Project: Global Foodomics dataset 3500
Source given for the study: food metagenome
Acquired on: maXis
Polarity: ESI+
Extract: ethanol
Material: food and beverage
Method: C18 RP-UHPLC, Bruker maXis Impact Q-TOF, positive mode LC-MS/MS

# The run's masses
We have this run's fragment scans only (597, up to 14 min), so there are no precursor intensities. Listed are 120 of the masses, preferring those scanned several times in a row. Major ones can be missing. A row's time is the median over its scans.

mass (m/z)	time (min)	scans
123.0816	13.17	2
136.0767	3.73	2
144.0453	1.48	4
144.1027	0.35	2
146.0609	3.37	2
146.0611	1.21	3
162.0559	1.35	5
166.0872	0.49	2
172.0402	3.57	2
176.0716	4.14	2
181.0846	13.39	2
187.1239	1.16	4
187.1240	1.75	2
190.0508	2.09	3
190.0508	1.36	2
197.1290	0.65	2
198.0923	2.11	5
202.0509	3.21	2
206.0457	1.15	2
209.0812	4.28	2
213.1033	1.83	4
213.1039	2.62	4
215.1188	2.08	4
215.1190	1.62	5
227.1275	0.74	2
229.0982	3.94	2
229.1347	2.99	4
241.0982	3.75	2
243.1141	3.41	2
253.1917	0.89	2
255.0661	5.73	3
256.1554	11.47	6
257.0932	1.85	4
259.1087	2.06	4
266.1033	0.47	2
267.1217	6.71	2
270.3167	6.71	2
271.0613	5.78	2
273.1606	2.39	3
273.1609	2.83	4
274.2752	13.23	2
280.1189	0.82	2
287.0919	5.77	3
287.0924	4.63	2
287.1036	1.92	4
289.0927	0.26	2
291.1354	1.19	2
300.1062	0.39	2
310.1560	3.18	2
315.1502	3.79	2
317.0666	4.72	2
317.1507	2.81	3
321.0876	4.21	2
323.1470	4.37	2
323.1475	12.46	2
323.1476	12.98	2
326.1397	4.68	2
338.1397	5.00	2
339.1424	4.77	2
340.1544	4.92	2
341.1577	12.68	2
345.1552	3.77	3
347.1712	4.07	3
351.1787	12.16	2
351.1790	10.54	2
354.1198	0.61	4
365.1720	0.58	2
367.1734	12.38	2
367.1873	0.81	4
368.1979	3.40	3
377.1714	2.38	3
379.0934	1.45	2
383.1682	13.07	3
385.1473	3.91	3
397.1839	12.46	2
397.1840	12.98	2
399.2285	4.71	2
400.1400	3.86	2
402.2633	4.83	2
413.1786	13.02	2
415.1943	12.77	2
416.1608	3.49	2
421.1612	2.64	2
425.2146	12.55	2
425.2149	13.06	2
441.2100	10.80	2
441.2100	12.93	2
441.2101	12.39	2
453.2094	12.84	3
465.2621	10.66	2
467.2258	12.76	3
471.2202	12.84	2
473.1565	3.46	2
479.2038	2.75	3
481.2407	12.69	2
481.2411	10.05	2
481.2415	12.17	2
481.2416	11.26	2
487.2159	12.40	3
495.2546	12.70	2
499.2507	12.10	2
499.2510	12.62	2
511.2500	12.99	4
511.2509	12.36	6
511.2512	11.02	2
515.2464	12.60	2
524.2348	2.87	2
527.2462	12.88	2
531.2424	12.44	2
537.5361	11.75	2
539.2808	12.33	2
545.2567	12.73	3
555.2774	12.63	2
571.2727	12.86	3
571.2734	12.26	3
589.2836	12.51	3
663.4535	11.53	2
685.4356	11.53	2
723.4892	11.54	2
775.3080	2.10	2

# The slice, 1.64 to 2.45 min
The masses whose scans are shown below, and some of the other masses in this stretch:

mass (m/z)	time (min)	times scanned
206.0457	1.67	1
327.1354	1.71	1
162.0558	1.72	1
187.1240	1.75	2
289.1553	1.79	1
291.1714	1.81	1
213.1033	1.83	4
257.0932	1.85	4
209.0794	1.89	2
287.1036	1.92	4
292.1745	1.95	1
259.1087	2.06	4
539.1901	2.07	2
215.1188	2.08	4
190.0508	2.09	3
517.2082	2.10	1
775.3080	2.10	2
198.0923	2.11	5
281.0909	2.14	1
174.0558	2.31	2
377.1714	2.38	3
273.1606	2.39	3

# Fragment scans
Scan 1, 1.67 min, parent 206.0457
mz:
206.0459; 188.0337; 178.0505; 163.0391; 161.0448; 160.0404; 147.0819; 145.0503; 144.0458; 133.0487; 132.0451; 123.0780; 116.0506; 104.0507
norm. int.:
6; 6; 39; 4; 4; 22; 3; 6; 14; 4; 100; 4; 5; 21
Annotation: Level 2: xanthurenic acid | C10H7NO4 | [M+H]+ | O=C(O)c1cc(O)c2cccc(O)c2n1.
Peaks: 104.0507 = C7H6N+; 132.0451 = C8H6NO+ (C2H2O3 lost); 160.0404 = C9H6NO2+ (CH2O2 lost); 178.0505 = C9H8NO3+ (CO lost); 206.0459 = C10H8NO4+ (precursor)

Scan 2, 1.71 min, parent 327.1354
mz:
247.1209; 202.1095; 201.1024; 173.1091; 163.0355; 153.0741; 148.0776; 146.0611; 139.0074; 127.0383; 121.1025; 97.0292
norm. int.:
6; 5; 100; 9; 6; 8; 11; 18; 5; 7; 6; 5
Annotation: Tentative composition C18H19N2O4+. Estimated probability 0.55.
Peaks: 97.0292 = C5H5O2+; 121.1025 = C9H13+; 146.0611 = C9H8NO+; 148.0776 = C9H10NO+; 173.1091 = C11H13N2+; 201.1024 = C12H13N2O+

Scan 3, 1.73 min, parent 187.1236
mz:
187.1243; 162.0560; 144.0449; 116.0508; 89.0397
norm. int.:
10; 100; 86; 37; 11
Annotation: Tentative composition C12H15N2+. Some main peaks are unassigned, so the spectrum may be mixed.

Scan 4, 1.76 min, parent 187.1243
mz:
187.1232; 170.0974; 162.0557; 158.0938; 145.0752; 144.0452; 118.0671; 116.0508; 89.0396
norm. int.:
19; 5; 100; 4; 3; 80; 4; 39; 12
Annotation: Tentative composition C12H15N2+. Some main peaks are unassigned, so the spectrum may be mixed.

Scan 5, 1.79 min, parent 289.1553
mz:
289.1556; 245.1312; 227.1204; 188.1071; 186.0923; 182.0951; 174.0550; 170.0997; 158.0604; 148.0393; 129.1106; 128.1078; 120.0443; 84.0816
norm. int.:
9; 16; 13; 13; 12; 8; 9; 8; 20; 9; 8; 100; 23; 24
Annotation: C16H21N2O3+; most likely C16H20N2O3 as [M+H]+. No structure assigned. Estimated probability 0.78.
Peaks: 84.0816 = C5H10N+; 120.0443 = C7H6NO+; 128.1078 = C7H14NO+; 148.0393 = C8H6NO2+; 158.0604 = C10H8NO+; 174.0550 = C10H8NO2+; 186.0923 = C12H12NO+; 188.1071 = C12H14NO+; 227.1204 = C14H15N2O+ (C2H6O2 lost); 245.1312 = C14H17N2O2+ (C2H4O lost); 289.1556 = C16H21N2O3+ (precursor)
Structure candidates, most likely first: Cc1cccc(C(=O)O)c1NC(=O)C1CCCCN1CCO as [M+H-H2O]+ (in silico), p=6%; Oc1cccc(-c2cc(C(O)CN3CCCCC3)no2)c1 as [M+H]+, p=4%; something else, p=90%

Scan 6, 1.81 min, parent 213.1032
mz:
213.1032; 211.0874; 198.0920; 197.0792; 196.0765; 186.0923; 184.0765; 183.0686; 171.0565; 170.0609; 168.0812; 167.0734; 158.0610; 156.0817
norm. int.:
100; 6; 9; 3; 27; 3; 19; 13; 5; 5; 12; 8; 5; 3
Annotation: Precursor ion composition C13H13N2O+; no structure assigned.
Peaks: 156.0817 = C11H10N+ (C2H3NO lost); 158.0610 = C10H8NO+ (C3H5N lost); 167.0734 = C12H9N+•; 168.0812 = C12H10N+ (CH3NO lost); 170.0609 = C11H8NO+ (C2H5N lost); 171.0565 = C10H7N2O+ (C3H6 lost); 183.0686 = C12H9NO+•; 184.0765 = C12H10NO+ (CH3N lost); 186.0923 = C12H12NO+ (HCN lost); 196.0765 = C13H10NO+ (NH3 lost); 213.1032 = C13H13N2O+ (precursor)

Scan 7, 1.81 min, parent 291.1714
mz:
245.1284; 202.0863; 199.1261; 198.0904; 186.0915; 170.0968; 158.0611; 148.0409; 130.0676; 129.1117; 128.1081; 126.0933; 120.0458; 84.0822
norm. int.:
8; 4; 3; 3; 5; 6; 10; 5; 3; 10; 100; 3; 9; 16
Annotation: C16H23N2O3+; most likely C16H22N2O3 as [M+H]+. No structure assigned. Estimated probability 0.94.
Peaks: 84.0822 = C5H10N+; 120.0458 = C7H6NO+; 128.1081 = C7H14NO+; 148.0409 = C8H6NO2+; 158.0611 = C10H8NO+; 170.0968 = C12H12N+; 186.0915 = C12H12NO+; 202.0863 = C12H12NO2+ (C4H11NO lost)

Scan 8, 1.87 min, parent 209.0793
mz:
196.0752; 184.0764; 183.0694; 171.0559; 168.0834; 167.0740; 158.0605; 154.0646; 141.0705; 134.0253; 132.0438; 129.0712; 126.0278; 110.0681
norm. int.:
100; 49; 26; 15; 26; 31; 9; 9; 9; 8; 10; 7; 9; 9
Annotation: Not annotated.

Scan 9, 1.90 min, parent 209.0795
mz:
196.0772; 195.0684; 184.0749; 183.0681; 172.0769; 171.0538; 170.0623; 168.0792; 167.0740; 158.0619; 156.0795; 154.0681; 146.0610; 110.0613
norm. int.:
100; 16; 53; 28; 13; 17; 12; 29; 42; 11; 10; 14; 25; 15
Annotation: Unknown.

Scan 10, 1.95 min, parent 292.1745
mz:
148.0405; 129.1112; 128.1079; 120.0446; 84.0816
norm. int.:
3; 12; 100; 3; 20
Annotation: Candidate ion formulas, none certain: C17H26NOS+, score 0.54. Top candidate: [M+H]+ of C17H25NOS. If C17H26NOS+: assigned product ions: 128.1079 C7H14NO+, 84.0816 C5H10N+.

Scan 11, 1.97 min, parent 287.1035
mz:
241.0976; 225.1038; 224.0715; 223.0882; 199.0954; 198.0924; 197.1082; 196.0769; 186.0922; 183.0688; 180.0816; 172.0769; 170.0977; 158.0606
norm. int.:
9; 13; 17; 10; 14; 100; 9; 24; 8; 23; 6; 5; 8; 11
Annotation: C15H15N2O4+; most likely C15H14N2O4 as [M+H]+. No structure assigned. Estimated probability 0.84.
Peaks: 158.0606 = C10H8NO+; 170.0977 = C12H12N+; 172.0769 = C11H10NO+; 180.0816 = C13H10N+; 183.0688 = C12H9NO+•; 186.0922 = C12H12NO+; 196.0769 = C13H10NO+ (C2H5NO3 lost); 197.1082 = C13H13N2+ (C2H2O4 lost); 198.0924 = C13H12NO+ (C2H3NO3 lost); 223.0882 = C14H11N2O+ (CH2O2 + H2O lost); 224.0715 = C14H10NO2+ (CH5NO2 lost); 225.1038 = C14H13N2O+ (CH2O3 lost); 241.0976 = C14H13N2O2+ (CH2O2 lost)

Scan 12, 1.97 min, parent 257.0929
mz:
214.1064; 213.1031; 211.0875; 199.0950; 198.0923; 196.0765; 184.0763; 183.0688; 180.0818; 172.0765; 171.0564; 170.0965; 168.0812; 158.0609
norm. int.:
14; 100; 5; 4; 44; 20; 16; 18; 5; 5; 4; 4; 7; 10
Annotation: C14H13N2O3+; most likely C14H12N2O3 as [M+H]+. No structure assigned. Estimated probability 0.89.
Peaks: 158.0609 = C10H8NO+ (C4H5NO2 lost); 168.0812 = C12H10N+ (C2H3NO3 lost); 170.0965 = C12H12N+ (C2HNO3 lost); 171.0564 = C10H7N2O+ (C4H6O2 lost); 172.0765 = C11H10NO+ (C3H3NO2 lost); 180.0818 = C13H10N+ (CH3NO3 lost); 183.0688 = C12H9NO+•; 184.0763 = C12H10NO+ (C2H3NO2 lost); 196.0765 = C13H10NO+ (CH3NO2 lost); 198.0923 = C13H12NO+ (CHNO2 lost); 211.0875 = C13H11N2O+ (CH2O2 lost); 213.1031 = C13H13N2O+ (CO2 lost)

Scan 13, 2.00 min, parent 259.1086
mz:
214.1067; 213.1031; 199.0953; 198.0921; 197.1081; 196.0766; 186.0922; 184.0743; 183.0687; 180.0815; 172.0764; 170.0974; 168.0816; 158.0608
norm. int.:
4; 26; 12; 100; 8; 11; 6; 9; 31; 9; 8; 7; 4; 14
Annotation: C14H15N2O3+; most likely C14H14N2O3 as [M+H]+. No structure assigned. Estimated probability 0.97.
Peaks: 158.0608 = C10H8NO+; 170.0974 = C12H12N+ (C2H3NO3 lost); 172.0764 = C11H10NO+ (C3H5NO2 lost); 180.0815 = C13H10N+ (CH5NO3 lost); 183.0687 = C12H9NO+•; 186.0922 = C12H12NO+ (C2H3NO2 lost); 196.0766 = C13H10NO+ (CH5NO2 lost); 197.1081 = C13H13N2+ (CH2O3 lost); 198.0921 = C13H12NO+ (CH3NO2 lost); 213.1031 = C13H13N2O+ (CH2O2 lost)
Structure candidates for C14H14N2O3 [M+H]+, most likely first: O=C(O)c1nc2ccccc2c(O)c1C1CCCN1, p=10%; something else, p=90%

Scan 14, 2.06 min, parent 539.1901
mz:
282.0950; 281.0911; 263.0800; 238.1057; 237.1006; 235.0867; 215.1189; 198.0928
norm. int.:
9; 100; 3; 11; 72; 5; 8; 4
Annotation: Appears at about the same time as scan 13, and the two masses fit one molecule, C14H14N2O3, as [M+H]+ there and [2M+Na]+ here. From this scan alone: Candidate ion formulas, none certain: C24H31N2O12+, score 0.15.

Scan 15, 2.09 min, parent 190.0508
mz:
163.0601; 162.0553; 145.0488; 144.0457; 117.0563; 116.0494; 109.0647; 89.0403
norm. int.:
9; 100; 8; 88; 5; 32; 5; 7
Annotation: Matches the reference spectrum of Kynurenic acid. Formula C10H7NO3, ion [M+H]+, structure O=C(O)c1cc(O)c2ccccc2n1.
Peaks: 116.0494 = C8H6N+ (C2H2O3 lost); 144.0457 = C9H6NO+ (CH2O2 lost); 162.0553 = C9H8NO2+ (CO lost)

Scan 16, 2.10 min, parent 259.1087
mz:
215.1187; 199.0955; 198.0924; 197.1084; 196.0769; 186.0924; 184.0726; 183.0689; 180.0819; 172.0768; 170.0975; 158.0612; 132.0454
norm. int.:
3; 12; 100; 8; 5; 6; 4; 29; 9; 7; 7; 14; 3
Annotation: Ion formula C14H15N2O3+; adduct and structure open. Estimated probability 1.00.
Peaks: 158.0612 = C10H8NO+; 170.0975 = C12H12N+ (C2H3NO3 lost); 172.0768 = C11H10NO+ (C3H5NO2 lost); 180.0819 = C13H10N+ (CH5NO3 lost); 183.0689 = C12H9NO+•; 186.0924 = C12H12NO+ (C2H3NO2 lost); 196.0769 = C13H10NO+ (CH5NO2 lost); 197.1084 = C13H13N2+ (CH2O3 lost); 198.0924 = C13H12NO+ (CH3NO2 lost)

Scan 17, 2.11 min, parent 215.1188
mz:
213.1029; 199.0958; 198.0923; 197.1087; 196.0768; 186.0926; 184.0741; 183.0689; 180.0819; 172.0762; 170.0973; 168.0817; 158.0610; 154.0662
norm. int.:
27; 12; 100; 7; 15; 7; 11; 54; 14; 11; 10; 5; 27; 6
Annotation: Ion formula C13H15N2O+; adduct and structure open. Estimated probability 1.00.
Peaks: 154.0662 = C11H8N+ (C2H7NO lost); 158.0610 = C10H8NO+ (C3H7N lost); 168.0817 = C12H10N+ (CH5NO lost); 170.0973 = C12H12N+ (CH3NO lost); 172.0762 = C11H10NO+ (C2H5N lost); 180.0819 = C13H10N+ (H2O + NH3 lost); 183.0689 = C12H9NO+•; 186.0926 = C12H12NO+ (CH3N lost); 197.1087 = C13H13N2+ (H2O lost); 198.0923 = C13H12NO+ (NH3 lost)

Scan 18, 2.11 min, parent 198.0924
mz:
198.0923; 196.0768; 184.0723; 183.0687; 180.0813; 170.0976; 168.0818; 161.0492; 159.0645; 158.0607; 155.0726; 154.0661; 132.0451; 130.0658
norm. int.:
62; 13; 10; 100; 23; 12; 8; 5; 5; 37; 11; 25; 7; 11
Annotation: Ion formula C13H12NO+; adduct and structure open. Estimated probability 1.00.
Peaks: 130.0658 = C9H8N+ (C4H4O lost); 132.0451 = C8H6NO+ (C5H6 lost); 154.0661 = C11H8N+ (C2H4O lost); 158.0607 = C10H8NO+ (C3H4 lost); 168.0818 = C12H10N+ (CH2O lost); 170.0976 = C12H12N+ (CO lost); 180.0813 = C13H10N+ (H2O lost); 183.0687 = C12H9NO+•; 198.0923 = C13H12NO+ (precursor)

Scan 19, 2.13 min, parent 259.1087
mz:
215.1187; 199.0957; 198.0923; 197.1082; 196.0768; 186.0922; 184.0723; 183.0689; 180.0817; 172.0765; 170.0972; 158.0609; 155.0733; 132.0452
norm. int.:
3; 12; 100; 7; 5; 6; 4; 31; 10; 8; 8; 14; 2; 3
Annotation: Ion formula C14H15N2O3+; adduct and structure open. Estimated probability 1.00.
Peaks: 158.0609 = C10H8NO+; 170.0972 = C12H12N+ (C2H3NO3 lost); 172.0765 = C11H10NO+ (C3H5NO2 lost); 180.0817 = C13H10N+ (CH5NO3 lost); 183.0689 = C12H9NO+•; 186.0922 = C12H12NO+ (C2H3NO2 lost); 196.0768 = C13H10NO+ (CH5NO2 lost); 197.1082 = C13H13N2+ (CH2O3 lost); 198.0923 = C13H12NO+ (CH3NO2 lost)

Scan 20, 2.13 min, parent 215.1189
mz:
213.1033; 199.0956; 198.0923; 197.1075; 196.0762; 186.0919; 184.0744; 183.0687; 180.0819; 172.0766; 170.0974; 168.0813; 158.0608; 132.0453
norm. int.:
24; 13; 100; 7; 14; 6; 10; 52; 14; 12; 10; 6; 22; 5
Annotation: Ion formula C13H15N2O+; adduct and structure open. Estimated probability 1.00.
Peaks: 132.0453 = C8H6NO+ (C5H9N lost); 158.0608 = C10H8NO+ (C3H7N lost); 168.0813 = C12H10N+ (CH5NO lost); 170.0974 = C12H12N+ (CH3NO lost); 172.0766 = C11H10NO+ (C2H5N lost); 180.0819 = C13H10N+ (H2O + NH3 lost); 183.0687 = C12H9NO+•; 186.0919 = C12H12NO+ (CH3N lost); 197.1075 = C13H13N2+ (H2O lost); 198.0923 = C13H12NO+ (NH3 lost)

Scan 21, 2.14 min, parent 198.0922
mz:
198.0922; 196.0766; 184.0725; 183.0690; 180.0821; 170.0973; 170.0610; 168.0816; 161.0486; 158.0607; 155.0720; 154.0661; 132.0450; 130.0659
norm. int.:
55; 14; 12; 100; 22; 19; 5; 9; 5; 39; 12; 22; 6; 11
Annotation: Ion formula C13H12NO+; adduct and structure open. Estimated probability 1.00.
Peaks: 130.0659 = C9H8N+ (C4H4O lost); 132.0450 = C8H6NO+ (C5H6 lost); 154.0661 = C11H8N+ (C2H4O lost); 158.0607 = C10H8NO+ (C3H4 lost); 168.0816 = C12H10N+ (CH2O lost); 170.0610 = C11H8NO+ (C2H4 lost); 170.0973 = C12H12N+ (CO lost); 180.0821 = C13H10N+ (H2O lost); 183.0690 = C12H9NO+•; 198.0922 = C13H12NO+ (precursor)

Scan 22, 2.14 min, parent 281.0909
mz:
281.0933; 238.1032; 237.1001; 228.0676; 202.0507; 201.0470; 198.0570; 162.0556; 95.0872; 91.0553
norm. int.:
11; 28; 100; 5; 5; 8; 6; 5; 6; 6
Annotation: Elutes with scan 13, and the two masses fit one molecule, C14H14N2O3, as [M+H]+ there and [M+Na]+ here. So this ion is probably C14H14N2NaO3+.
Peaks: 91.0553 = C7H7+; 95.0872 = C7H11+; 162.0556 = C9H8NO2+; 198.0570 = C12H8NO2+ (C2H6NNaO lost); 202.0507 = C11H8NO3+ (C3H6NNa lost); 228.0676 = C13H10NO3+ (CH4NNa lost); 237.1001 = C13H14N2NaO+ (CO2 lost); 281.0933 = C14H14N2NaO3+ (precursor)

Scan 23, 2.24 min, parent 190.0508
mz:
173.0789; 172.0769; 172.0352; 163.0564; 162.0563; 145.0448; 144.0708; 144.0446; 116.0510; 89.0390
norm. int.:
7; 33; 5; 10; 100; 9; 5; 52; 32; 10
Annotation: [M+H]+ of C10H7NO3, probably Kynurenic acid, O=C(O)c1cc(=O)c2ccccc2[nH]1. Estimated probability 0.77.
Peaks: 89.0390 = C7H5+; 116.0510 = C8H6N+ (C2H2O3 lost); 144.0446 = C9H6NO+ (CH2O2 lost); 162.0563 = C9H8NO2+ (CO lost)
Structure candidates for C10H7NO3 [M+H]+, most likely first: Kynurenic acid, O=C(O)c1cc(=O)c2ccccc2[nH]1, p=77%; 8-hydroxy-2-quinolinecarboxylic acid, O=C(O)c1ccc2cccc(O)c2n1, p=5%; something else, p=18%

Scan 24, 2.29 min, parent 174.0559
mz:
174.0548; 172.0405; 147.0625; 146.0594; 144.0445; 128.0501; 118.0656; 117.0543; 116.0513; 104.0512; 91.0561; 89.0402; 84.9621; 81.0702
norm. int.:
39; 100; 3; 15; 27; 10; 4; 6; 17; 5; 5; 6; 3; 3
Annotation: C10H8NO2+; most likely C10H7NO2 as [M+H]+. No structure assigned.

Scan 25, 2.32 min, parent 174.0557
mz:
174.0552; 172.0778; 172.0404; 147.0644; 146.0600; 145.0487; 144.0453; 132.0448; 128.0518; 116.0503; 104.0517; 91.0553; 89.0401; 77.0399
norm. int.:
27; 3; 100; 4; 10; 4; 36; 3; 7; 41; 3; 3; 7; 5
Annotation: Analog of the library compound (O=C(O)c1c[nH]c(=O)c2ccccc12); mass difference -15.9949, -O. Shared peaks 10, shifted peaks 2. So [M+H]+ of C10H7NO2. The formula is firmer than the structure.
Peaks: 77.0399 = C6H5+ (C4H3NO2 lost); 89.0401 = C7H5+ (C3H3NO2 lost); 91.0553 = C7H7+ (C3HNO2 lost); 116.0503 = C8H6N+ (C2H2O2 lost); 144.0453 = C9H6NO+ (CH2O lost); 146.0600 = C9H8NO+ (CO lost); 174.0552 = C10H8NO2+ (precursor)

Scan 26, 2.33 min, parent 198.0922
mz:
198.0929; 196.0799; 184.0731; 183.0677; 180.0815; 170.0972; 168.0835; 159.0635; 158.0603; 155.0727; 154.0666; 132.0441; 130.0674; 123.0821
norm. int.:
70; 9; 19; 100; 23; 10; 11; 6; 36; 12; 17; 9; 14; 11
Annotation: Ion formula C13H12NO+; adduct and structure open. This scan alone may not settle the call.

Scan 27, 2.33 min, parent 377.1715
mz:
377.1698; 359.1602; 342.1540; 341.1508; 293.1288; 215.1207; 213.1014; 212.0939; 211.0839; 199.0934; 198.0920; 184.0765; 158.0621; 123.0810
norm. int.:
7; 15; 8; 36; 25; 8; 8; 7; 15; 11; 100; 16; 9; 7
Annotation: Tentative composition C19H25N2O6+. Estimated probability 0.50.
Peaks: 123.0810 = C8H11O+; 158.0621 = C10H8NO+; 184.0765 = C12H10NO+; 198.0920 = C13H12NO+; 211.0839 = C10H13NO4+•; 212.0939 = C10H14NO4+; 215.1207 = C13H15N2O+; 293.1288 = C18H17N2O2+; 341.1508 = C19H21N2O4+ (2 H2O lost); 359.1602 = C19H23N2O5+ (H2O lost); 377.1698 = C19H25N2O6+ (precursor)

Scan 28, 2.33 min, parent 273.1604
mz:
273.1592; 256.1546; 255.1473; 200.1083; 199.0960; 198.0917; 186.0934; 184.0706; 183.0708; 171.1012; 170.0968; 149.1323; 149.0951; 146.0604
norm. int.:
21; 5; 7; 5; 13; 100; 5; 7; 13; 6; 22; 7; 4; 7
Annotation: Tentative composition C16H21N2O2+. The call may need more than this one scan. Estimated probability 0.70.
Peaks: 146.0604 = C9H8NO+; 170.0968 = C12H12N+; 186.0934 = C12H12NO+ (C4H9NO lost); 198.0917 = C13H12NO+ (C3H9NO lost); 200.1083 = C13H14NO+ (C3H7NO lost); 273.1592 = C16H21N2O2+ (precursor)

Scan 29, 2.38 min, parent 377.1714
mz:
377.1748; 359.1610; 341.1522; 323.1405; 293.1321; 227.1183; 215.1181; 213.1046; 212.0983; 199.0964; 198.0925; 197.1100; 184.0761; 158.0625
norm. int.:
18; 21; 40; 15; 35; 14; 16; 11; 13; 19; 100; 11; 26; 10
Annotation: Tentative composition C19H25N2O6+. Estimated probability 0.50.
Peaks: 184.0761 = C12H10NO+; 197.1100 = C13H13N2+; 198.0925 = C13H12NO+; 213.1046 = C13H13N2O+; 215.1181 = C13H15N2O+; 227.1183 = C14H15N2O+; 293.1321 = C18H17N2O2+; 323.1405 = C19H19N2O3+ (3 H2O lost); 341.1522 = C19H21N2O4+ (2 H2O lost); 359.1610 = C19H23N2O5+ (H2O lost); 377.1748 = C19H25N2O6+ (precursor)

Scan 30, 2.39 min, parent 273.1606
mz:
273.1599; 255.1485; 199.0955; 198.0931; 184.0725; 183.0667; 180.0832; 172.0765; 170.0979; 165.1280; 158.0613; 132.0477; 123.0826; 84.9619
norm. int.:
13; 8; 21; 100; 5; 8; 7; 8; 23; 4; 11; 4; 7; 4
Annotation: C16H21N2O2+; most likely C16H20N2O2 as [M+H]+. No structure assigned. Estimated probability 0.94.
Peaks: 158.0613 = C10H8NO+; 170.0979 = C12H12N+; 172.0765 = C11H10NO+; 180.0832 = C13H10N+; 198.0931 = C13H12NO+ (C3H9NO lost); 273.1599 = C16H21N2O2+ (precursor)

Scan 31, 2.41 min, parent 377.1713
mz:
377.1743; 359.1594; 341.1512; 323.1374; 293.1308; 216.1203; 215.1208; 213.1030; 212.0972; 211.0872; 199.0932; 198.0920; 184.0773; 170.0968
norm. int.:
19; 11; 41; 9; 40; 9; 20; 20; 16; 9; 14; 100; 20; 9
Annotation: Tentative composition C19H25N2O6+. Estimated probability 0.50.
Peaks: 170.0968 = C12H12N+; 184.0773 = C12H10NO+; 198.0920 = C13H12NO+; 211.0872 = C13H11N2O+; 212.0972 = C13H12N2O+•; 213.1030 = C13H13N2O+; 215.1208 = C13H15N2O+; 293.1308 = C18H17N2O2+; 341.1512 = C19H21N2O4+ (2 H2O lost); 377.1743 = C19H25N2O6+ (precursor)

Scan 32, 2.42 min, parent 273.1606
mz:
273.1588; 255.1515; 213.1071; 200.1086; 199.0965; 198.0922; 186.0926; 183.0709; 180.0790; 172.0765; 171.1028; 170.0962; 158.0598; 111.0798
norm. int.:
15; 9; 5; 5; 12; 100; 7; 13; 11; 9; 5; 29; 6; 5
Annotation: Tentative composition C16H21N2O2+. The call may need more than this one scan. Estimated probability 0.78.
Peaks: 172.0765 = C11H10NO+; 186.0926 = C12H12NO+ (C4H9NO lost); 198.0922 = C13H12NO+ (C3H9NO lost); 200.1086 = C13H14NO+ (C3H7NO lost); 255.1515 = C16H19N2O+ (H2O lost); 273.1588 = C16H21N2O2+ (precursor)

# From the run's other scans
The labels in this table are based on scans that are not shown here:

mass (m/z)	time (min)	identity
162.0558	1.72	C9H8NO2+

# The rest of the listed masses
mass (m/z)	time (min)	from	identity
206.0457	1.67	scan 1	putatively xanthurenic acid, C10H7NO4 [M+H]+
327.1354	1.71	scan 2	tentatively C18H19N2O4+
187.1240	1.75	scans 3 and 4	tentatively C12H15N2+ (the spectrum may be mixed)
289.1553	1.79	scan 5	probably C16H20N2O3 [M+H]+
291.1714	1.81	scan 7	probably C16H22N2O3 [M+H]+
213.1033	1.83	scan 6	C13H13N2O+
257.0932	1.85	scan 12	probably C14H12N2O3 [M+H]+
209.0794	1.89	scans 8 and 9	unlabelled
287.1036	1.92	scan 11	probably C15H14N2O4 [M+H]+
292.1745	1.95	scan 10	unlabelled
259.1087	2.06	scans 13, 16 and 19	probably C14H14N2O3 [M+H]+
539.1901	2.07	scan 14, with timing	probably [2M+Na]+ of the molecule that gives 259.1087 (C14H14N2O3)
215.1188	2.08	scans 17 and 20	C13H15N2O+
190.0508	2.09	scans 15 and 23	putatively Kynurenic acid, C10H7NO3 [M+H]+
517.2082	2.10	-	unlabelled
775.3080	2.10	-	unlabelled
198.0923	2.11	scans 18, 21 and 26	C13H12NO+
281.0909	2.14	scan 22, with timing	probably [M+Na]+ of the molecule that gives 259.1087 (C14H14N2O3)
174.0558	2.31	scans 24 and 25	probably C10H7NO2 [M+H]+
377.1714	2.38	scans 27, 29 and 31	tentatively C19H25N2O6+
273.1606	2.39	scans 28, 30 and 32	probably C16H20N2O2 [M+H]+

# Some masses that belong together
- At 2.06 min, 3 masses probably come from one molecule, C14H14N2O3: 259.1087 [M+H]+, 281.0909 [M+Na]+ and 539.1901 [2M+Na]+.